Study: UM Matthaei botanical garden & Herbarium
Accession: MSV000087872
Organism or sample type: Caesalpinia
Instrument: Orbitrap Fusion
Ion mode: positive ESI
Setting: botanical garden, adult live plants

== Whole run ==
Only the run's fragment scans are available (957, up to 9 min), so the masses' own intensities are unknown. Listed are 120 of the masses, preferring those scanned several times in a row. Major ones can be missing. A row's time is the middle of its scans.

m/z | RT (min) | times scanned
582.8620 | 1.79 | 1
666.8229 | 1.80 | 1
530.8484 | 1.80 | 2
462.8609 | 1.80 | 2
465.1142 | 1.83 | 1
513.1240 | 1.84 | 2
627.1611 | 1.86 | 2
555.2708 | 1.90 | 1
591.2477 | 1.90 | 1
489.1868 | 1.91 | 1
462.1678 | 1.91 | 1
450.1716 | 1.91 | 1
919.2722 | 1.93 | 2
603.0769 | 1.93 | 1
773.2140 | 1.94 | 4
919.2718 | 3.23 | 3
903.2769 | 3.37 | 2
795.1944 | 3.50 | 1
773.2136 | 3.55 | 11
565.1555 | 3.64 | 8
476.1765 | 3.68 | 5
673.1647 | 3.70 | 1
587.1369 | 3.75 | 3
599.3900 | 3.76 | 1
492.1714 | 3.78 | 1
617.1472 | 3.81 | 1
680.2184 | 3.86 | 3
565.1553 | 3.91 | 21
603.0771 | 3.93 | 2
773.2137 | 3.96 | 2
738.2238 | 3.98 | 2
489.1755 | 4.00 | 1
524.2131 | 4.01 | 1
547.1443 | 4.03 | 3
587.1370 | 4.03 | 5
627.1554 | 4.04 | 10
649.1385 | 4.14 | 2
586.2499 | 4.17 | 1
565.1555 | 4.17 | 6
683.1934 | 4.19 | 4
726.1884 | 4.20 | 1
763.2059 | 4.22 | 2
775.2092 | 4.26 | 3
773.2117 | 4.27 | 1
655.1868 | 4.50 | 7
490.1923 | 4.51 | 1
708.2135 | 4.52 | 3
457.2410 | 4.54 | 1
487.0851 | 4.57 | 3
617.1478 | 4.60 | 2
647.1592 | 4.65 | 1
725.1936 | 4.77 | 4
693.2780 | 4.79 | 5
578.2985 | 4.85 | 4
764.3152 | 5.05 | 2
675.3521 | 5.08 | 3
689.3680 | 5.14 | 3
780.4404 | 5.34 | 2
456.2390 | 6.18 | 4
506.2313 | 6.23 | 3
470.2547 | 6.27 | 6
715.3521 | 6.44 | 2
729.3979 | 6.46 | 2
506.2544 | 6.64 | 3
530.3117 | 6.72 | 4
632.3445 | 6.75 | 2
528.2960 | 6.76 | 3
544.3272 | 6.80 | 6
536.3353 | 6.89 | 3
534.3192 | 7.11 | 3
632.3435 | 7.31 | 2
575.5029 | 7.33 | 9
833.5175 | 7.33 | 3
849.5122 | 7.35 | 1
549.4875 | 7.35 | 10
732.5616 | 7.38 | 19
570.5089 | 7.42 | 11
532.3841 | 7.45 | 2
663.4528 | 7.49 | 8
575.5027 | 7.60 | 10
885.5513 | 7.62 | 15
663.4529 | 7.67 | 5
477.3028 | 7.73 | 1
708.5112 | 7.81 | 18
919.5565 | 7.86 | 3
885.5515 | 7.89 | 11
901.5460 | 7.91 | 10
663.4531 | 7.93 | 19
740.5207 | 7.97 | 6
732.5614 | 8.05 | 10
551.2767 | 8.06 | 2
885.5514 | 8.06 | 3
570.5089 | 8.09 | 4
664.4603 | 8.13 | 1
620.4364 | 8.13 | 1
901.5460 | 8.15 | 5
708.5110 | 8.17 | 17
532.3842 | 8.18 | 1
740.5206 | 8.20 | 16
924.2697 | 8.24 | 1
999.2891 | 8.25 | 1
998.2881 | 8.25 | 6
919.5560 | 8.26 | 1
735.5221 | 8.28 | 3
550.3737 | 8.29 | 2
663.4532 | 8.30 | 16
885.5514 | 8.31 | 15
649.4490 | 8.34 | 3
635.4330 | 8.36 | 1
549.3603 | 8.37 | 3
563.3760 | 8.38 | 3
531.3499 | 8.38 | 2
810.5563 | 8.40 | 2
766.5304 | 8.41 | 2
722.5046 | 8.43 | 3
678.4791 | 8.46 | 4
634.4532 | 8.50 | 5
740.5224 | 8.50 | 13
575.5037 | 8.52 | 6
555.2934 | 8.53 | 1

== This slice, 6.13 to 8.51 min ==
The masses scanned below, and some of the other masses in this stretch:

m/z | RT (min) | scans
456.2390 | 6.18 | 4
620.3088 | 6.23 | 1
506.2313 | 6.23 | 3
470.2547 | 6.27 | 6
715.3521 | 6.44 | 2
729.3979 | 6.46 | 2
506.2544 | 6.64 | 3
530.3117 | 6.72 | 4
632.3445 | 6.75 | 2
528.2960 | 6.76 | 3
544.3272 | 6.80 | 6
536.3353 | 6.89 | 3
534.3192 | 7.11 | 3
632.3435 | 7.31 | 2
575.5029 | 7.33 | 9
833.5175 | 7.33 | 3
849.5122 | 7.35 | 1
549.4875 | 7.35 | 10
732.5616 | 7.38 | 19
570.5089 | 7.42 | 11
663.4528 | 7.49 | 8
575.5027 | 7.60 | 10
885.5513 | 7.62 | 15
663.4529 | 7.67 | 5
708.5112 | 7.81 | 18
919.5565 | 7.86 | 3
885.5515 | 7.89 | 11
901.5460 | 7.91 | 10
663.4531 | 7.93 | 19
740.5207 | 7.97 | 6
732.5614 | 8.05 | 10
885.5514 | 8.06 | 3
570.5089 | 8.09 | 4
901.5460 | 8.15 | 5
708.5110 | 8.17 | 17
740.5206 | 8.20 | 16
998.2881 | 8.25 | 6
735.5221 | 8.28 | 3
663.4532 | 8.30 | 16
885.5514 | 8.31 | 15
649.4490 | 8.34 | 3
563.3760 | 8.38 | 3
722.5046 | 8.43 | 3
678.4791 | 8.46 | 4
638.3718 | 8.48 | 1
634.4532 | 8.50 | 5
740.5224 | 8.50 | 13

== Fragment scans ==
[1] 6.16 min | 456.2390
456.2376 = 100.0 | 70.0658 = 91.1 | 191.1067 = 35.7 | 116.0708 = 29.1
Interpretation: Tentative composition C26H34NO6+. Confidence 0.86.
Annotated peaks: 70.0658 = C4H8N+; 116.0708 = C5H10NO2+; 191.1067 = C12H15O2+; 456.2376 = C26H34NO6+ precursor

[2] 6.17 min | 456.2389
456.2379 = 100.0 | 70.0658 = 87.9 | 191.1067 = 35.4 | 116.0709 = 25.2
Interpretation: Tentative composition C26H34NO6+. Confidence 0.86.
Annotated peaks: 70.0658 = C4H8N+; 116.0709 = C5H10NO2+; 191.1067 = C12H15O2+; 456.2379 = C26H34NO6+ precursor

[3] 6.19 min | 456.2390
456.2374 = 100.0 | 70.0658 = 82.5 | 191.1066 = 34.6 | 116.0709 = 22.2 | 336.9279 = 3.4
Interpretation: Ion C26H34NO6+, likely [M+H]+ of C26H33NO6; structure open. Confidence 0.86.
Annotated peaks: 70.0658 = C4H8N+; 116.0709 = C5H10NO2+; 191.1066 = C12H15O2+; 456.2374 = C26H34NO6+ precursor
Ranked candidates for C26H33NO6 [M+H]+: CC(C)(c1ccc(OCC(O)COC(=O)C2CCCN2)cc1)c1ccc(OCC2CO2)cc1 (in silico) (0.11); something else (0.89)

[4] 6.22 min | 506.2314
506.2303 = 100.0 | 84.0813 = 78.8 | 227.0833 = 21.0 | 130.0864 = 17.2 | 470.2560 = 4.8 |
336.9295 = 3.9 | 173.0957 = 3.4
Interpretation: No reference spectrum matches. Ranked ion formulas (unconfirmed): C19H37N3NaO11+ 0.21. Small ions: 130.0864 C6H12NO2+, 84.0813 C5H10N+.

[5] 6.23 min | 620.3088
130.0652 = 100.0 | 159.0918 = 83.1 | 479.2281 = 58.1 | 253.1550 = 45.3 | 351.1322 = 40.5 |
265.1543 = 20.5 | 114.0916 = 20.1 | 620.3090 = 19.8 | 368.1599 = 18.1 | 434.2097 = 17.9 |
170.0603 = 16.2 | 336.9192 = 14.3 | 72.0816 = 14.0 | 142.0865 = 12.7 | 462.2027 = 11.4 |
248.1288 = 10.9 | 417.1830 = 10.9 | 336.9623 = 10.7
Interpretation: Tentative composition C33H42N5O7+. Confidence 0.55.
Annotated peaks: 72.0816 = C4H10N+; 114.0916 = C6H12NO+; 130.0652 = C9H8N+; 142.0865 = C7H12NO2+; 159.0918 = C10H11N2+; 170.0603 = C11H8NO+; 248.1288 = C14H18NO3+; 253.1550 = C13H21N2O3+; 265.1543 = C14H21N2O3+; 368.1599 = C20H22N3O4+; 417.1830 = C25H25N2O4+; 462.2027 = C26H28N3O5+ loss of C7H14N2O2; 479.2281 = C26H31N4O5+ loss of C7H11NO2; 620.3090 = C33H42N5O7+ precursor

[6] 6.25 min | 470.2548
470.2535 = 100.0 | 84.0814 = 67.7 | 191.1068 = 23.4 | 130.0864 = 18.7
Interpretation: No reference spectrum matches. Ranked ion formulas (unconfirmed): C27H36NO6+ 0.41. Small ions: 130.0864 C6H12NO2+, 84.0814 C5H10N+.

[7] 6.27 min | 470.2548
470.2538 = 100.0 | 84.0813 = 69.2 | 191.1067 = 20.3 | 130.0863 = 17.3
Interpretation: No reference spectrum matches. Ranked ion formulas (unconfirmed): C27H36NO6+ 0.49. Small ions: 84.0813 C5H10N+.

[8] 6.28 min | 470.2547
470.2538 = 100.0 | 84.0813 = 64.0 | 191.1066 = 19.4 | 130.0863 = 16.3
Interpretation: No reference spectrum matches. Ranked ion formulas (unconfirmed): C27H36NO6+ 0.69. Under C27H36NO6+: assigned product ions: 191.1066 C12H15O2+, 130.0863 C6H12NO2+, 84.0813 C5H10N+.

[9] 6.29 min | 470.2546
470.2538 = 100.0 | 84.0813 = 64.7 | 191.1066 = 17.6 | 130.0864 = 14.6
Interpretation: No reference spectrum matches. Ranked ion formulas (unconfirmed): C27H36NO6+ 0.70. Under C27H36NO6+: fragments: 191.1066 C12H15O2+, 130.0864 C6H12NO2+, 84.0813 C5H10N+.

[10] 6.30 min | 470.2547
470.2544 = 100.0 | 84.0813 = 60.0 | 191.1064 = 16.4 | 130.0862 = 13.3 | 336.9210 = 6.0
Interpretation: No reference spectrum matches. No formula scored well. Small ions: 84.0813 C5H10N+.

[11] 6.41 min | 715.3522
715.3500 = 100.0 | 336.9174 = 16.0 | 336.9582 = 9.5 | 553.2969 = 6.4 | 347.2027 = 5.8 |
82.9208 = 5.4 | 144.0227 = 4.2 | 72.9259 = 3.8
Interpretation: Tentative composition C33H56NaO15+. Another ion of the same compound would help confirm this.

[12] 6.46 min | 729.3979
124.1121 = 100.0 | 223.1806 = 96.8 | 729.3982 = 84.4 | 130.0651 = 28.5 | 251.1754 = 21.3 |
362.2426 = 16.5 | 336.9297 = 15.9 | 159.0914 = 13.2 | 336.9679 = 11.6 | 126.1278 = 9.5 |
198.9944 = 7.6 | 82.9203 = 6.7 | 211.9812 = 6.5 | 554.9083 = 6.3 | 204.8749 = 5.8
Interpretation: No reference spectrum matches. No formula scored well. Small ions: 159.0914 C10H11N2+, 130.0651 C9H8N+, 126.1278 C8H16N+, 124.1121 C8H14N+.

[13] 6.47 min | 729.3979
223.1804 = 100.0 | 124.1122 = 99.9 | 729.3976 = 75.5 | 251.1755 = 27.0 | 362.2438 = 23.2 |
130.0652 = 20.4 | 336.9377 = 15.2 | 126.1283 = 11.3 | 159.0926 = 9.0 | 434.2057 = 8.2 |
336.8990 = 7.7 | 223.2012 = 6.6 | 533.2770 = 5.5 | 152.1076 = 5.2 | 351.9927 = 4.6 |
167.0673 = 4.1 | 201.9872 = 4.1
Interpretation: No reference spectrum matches. No formula scored well. Small ions: 152.1076 C9H14NO+, 130.0652 C9H8N+, 126.1283 C8H16N+, 124.1122 C8H14N+.

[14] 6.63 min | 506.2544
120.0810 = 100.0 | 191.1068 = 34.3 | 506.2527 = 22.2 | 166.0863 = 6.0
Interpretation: Ion C30H36NO6+, likely [M+H]+ of C30H35NO6; structure open. A better scan would help confirm this. Confidence 0.85.
Annotated peaks: 120.0810 = C8H10N+; 166.0863 = C9H12NO2+; 191.1068 = C12H15O2+; 506.2527 = C30H36NO6+ precursor
Ranked candidates for C30H35NO6 [M+H]+: CC(C)(c1ccc(OCC(O)CNC(Cc2ccccc2)C(=O)O)cc1)c1ccc(OCC2CO2)cc1 (in silico) (0.13); something else (0.87)

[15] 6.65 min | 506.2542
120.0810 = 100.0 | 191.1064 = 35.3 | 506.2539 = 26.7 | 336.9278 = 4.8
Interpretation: Ion C30H36NO6+, likely [M+H]+ of C30H35NO6; structure open. A better scan would help confirm this. Confidence 0.79.
Annotated peaks: 120.0810 = C8H10N+; 191.1064 = C12H15O2+; 506.2539 = C30H36NO6+ precursor
Ranked candidates for C30H35NO6 [M+H]+: CC(C)(c1ccc(OCC(O)CNC(Cc2ccccc2)C(=O)O)cc1)c1ccc(OCC2CO2)cc1 (in silico) (0.13); something else (0.87)

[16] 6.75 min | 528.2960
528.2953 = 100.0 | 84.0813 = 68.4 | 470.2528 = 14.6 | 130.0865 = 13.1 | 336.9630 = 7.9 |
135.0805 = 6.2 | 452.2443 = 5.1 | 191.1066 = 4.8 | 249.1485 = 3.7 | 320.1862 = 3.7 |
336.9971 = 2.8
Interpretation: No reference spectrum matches. Ranked ion formulas (unconfirmed): C30H42NO7+ 0.76. Under C30H42NO7+: fragment formulas: 470.2528 C27H36NO6+, 452.2443 C27H34NO5+, 320.1862 C18H26NO4+, 249.1485 C15H21O3+, 191.1066 C12H15O2+, 135.0805 C9H11O+, 130.0865 C6H12NO2+, 84.0813 C5H10N+.

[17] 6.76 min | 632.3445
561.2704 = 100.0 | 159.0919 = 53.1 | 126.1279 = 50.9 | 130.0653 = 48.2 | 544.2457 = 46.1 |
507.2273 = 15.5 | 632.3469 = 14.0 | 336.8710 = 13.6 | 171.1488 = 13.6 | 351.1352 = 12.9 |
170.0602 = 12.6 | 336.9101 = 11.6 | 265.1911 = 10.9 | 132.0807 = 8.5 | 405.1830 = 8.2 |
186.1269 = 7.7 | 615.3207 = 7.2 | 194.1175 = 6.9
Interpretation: Ion C35H46N5O6+, likely [M+H]+ of C35H45N5O6; structure open. Confidence 0.97. Likely class: Carboxylic acids and derivatives.
Annotated peaks: 126.1279 = C8H16N+; 130.0653 = C9H8N+; 132.0807 = C9H10N+; 159.0919 = C10H11N2+; 170.0602 = C11H8NO+; 171.1488 = C9H19N2O+; 186.1269 = C13H16N+; 194.1175 = C11H16NO2+; 265.1911 = C15H25N2O2+; 351.1352 = C20H19N2O4+; 405.1830 = C24H25N2O4+; 507.2273 = C32H31N2O4+; 544.2457 = C31H34N3O6+ loss of C4H12N2; 561.2704 = C31H37N4O6+ loss of C4H9N; 615.3207 = C35H43N4O6+ loss of NH3; 632.3469 = C35H46N5O6+ precursor

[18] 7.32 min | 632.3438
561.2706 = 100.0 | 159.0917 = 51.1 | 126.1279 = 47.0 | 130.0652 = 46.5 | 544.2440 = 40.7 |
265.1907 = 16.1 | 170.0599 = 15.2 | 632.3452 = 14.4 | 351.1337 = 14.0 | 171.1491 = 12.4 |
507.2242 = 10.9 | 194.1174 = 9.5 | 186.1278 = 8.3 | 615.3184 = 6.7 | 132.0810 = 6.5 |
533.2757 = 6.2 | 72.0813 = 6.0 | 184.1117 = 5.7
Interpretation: Ion C35H46N5O6+, likely [M+H]+ of C35H45N5O6; structure open. Confidence 0.97. Likely class: Carboxylic acids and derivatives.
Annotated peaks: 72.0813 = C4H10N+; 126.1279 = C8H16N+; 130.0652 = C9H8N+; 132.0810 = C9H10N+; 159.0917 = C10H11N2+; 170.0599 = C11H8NO+; 171.1491 = C9H19N2O+; 184.1117 = C13H14N+; 186.1278 = C13H16N+; 194.1174 = C11H16NO2+; 265.1907 = C15H25N2O2+; 351.1337 = C20H19N2O4+; 507.2242 = C27H31N4O6+ loss of C8H15N; 533.2757 = C30H37N4O5+ loss of C5H9NO; 544.2440 = C31H34N3O6+ loss of C4H12N2; 561.2706 = C31H37N4O6+ loss of C4H9N; 615.3184 = C35H43N4O6+ loss of NH3; 632.3452 = C35H46N5O6+ precursor

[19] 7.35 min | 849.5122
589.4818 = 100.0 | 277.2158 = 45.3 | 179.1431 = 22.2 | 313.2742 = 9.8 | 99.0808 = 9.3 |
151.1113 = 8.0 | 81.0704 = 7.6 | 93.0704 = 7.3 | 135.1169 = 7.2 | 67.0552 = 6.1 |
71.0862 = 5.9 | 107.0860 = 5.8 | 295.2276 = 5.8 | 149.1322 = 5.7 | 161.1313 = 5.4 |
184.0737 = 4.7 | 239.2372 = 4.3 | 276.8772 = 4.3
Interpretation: Likely the lipid PI 34:3;O (C43H77O14P, [M+H]+). Confidence 0.74.
Annotated peaks: 67.0552 = C5H7+; 71.0862 = C5H11+; 81.0704 = C6H9+; 93.0704 = C7H9+; 99.0808 = C6H11O+; 107.0860 = C8H11+; 135.1169 = C10H15+; 149.1322 = C11H17+; 151.1113 = C10H15O+; 179.1431 = C12H19O+; 239.2372 = C16H31O+; 277.2158 = C18H29O2+; 295.2276 = C18H31O3+; 313.2742 = C19H37O3+; 589.4818 = C37H65O5+

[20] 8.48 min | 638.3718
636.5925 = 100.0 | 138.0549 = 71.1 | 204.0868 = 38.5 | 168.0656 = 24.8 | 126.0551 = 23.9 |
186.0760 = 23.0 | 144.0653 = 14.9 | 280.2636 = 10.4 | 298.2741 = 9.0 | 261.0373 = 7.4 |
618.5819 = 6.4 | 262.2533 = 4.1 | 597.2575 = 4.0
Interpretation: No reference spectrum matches. No formula scored well. Small ions: 144.0653 C6H10NO3+, 126.0551 C6H8NO2+.

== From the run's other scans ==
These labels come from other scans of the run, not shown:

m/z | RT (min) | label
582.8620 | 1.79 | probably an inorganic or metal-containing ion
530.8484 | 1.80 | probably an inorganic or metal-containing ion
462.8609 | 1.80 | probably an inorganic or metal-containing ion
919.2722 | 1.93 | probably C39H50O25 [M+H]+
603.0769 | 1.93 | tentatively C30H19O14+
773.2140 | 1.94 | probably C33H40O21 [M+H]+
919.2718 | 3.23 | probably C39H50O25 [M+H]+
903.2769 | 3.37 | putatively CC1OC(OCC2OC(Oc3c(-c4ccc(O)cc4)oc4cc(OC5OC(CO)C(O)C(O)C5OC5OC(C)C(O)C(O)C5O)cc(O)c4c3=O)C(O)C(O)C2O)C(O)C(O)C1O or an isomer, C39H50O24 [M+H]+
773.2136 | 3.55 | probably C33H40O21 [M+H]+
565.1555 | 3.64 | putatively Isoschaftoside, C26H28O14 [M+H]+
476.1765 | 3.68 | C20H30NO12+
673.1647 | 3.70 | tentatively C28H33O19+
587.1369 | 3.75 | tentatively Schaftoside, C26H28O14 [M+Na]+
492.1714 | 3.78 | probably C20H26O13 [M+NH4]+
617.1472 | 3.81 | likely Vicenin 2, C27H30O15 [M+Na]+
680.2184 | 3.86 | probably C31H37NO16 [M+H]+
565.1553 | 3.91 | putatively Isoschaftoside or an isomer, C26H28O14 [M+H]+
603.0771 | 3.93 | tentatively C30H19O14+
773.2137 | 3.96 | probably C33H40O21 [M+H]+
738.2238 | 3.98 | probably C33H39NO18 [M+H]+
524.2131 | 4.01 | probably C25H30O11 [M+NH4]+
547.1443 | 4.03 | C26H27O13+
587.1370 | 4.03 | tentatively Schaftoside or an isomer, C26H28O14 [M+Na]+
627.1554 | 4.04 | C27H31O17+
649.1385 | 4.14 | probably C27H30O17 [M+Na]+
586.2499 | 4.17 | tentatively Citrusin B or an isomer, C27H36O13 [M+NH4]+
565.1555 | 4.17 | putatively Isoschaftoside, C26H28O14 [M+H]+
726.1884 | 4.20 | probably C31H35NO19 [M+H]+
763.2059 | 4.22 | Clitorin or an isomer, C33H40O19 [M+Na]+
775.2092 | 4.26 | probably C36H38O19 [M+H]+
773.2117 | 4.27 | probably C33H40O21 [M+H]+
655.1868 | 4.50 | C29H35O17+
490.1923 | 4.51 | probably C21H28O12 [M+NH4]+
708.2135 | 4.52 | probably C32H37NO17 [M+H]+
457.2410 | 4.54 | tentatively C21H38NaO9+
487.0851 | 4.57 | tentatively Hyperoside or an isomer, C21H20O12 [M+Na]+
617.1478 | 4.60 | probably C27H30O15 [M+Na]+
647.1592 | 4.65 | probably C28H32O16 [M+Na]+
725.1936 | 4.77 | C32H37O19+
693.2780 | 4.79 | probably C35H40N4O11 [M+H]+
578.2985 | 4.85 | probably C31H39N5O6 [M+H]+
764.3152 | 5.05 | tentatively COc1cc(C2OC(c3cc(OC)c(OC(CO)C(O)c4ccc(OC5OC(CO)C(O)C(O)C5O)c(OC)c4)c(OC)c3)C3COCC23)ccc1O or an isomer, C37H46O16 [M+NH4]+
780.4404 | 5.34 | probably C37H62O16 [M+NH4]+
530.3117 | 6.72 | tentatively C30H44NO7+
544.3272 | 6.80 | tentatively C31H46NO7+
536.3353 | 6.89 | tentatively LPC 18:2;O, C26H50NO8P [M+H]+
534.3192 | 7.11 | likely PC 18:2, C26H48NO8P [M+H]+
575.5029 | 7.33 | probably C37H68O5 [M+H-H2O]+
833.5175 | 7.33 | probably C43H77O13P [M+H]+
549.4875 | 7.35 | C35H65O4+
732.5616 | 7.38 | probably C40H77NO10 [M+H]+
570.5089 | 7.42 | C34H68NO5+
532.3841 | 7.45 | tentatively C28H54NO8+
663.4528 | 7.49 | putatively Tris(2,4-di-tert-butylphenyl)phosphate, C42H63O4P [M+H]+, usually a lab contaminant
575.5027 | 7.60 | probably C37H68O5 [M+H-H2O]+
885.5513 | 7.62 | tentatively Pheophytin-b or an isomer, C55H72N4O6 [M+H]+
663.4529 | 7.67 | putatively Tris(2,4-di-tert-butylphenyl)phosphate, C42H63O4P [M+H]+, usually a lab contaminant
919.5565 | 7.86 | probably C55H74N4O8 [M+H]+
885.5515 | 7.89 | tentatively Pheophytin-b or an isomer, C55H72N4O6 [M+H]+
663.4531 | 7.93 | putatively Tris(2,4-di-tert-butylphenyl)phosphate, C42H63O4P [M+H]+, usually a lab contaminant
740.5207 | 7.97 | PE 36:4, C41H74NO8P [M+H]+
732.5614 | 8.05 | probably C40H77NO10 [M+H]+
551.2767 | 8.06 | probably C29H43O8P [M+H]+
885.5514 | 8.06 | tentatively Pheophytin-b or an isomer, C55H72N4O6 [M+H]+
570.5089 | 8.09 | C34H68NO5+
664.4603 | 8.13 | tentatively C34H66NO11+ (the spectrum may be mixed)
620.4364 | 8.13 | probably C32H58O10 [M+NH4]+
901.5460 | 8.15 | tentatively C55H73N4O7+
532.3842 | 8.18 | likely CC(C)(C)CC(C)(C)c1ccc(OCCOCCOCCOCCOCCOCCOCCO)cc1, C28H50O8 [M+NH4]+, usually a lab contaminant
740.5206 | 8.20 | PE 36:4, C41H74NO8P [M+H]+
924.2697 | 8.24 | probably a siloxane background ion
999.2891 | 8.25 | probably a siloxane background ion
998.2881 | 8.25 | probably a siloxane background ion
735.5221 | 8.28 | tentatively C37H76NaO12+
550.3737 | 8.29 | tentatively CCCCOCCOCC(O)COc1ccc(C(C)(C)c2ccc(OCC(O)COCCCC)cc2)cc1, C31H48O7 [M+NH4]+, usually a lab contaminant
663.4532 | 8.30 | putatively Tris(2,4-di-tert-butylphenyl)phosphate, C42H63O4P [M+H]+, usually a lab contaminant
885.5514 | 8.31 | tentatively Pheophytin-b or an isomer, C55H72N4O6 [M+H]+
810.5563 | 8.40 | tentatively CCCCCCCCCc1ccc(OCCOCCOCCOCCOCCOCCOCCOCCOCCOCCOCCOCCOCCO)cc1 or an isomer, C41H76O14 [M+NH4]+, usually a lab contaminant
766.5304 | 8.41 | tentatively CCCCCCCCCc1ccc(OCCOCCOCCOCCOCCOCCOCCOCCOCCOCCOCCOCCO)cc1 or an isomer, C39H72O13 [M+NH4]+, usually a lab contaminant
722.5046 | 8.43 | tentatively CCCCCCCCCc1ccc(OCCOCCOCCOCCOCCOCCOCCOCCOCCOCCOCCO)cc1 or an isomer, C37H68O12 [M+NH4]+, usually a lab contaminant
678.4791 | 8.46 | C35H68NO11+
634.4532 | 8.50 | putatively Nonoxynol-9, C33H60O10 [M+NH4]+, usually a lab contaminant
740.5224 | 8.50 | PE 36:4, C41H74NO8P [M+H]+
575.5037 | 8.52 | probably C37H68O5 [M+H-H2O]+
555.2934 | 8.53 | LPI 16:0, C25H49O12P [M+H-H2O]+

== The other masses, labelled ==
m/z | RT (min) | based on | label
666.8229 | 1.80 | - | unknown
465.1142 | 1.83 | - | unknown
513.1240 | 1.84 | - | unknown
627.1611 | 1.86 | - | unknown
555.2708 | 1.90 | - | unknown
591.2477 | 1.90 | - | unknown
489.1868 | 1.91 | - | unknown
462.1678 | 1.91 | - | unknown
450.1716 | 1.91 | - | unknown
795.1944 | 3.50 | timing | probably [M+Na]+ of the molecule that gives 773.2136 (C33H40O21)
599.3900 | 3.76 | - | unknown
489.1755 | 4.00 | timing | probably [M+H-H2O]+ of the molecule that gives 524.2131 (C25H30O11)
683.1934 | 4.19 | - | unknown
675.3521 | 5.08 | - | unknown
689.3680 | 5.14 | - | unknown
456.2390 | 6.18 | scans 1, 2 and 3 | probably C26H33NO6 [M+H]+
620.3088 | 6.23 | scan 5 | tentatively C33H42N5O7+
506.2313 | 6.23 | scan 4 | unknown
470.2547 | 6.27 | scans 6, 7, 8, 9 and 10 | unknown
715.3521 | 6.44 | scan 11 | tentatively C33H56NaO15+
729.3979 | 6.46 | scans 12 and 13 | unknown
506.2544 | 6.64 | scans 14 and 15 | probably C30H35NO6 [M+H]+
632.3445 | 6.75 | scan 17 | probably C35H45N5O6 [M+H]+
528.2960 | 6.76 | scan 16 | unknown
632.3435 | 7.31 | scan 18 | probably C35H45N5O6 [M+H]+
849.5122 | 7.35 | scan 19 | likely PI 34:3;O, C43H77O14P [M+H]+
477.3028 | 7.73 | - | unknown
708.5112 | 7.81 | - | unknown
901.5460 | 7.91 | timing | probably [M+H-H2O]+ of the molecule that gives 919.5565 (C55H74N4O8)
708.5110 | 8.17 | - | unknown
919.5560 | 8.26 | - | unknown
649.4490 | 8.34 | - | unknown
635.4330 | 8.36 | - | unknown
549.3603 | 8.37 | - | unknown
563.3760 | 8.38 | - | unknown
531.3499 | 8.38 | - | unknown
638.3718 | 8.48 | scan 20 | unknown

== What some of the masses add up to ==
- At 3.55 min, 2 masses probably come from one molecule, C33H40O21: 773.2136 [M+H]+ and 795.1944 [M+Na]+.
- At 4.01 min, 2 masses probably come from one molecule, C25H30O11: 524.2131 [M+NH4]+ and 489.1755 [M+H-H2O]+.
- At 7.86 min, 2 masses probably come from one molecule, C55H74N4O8: 919.5565 [M+H]+ and 901.5460 [M+H-H2O]+.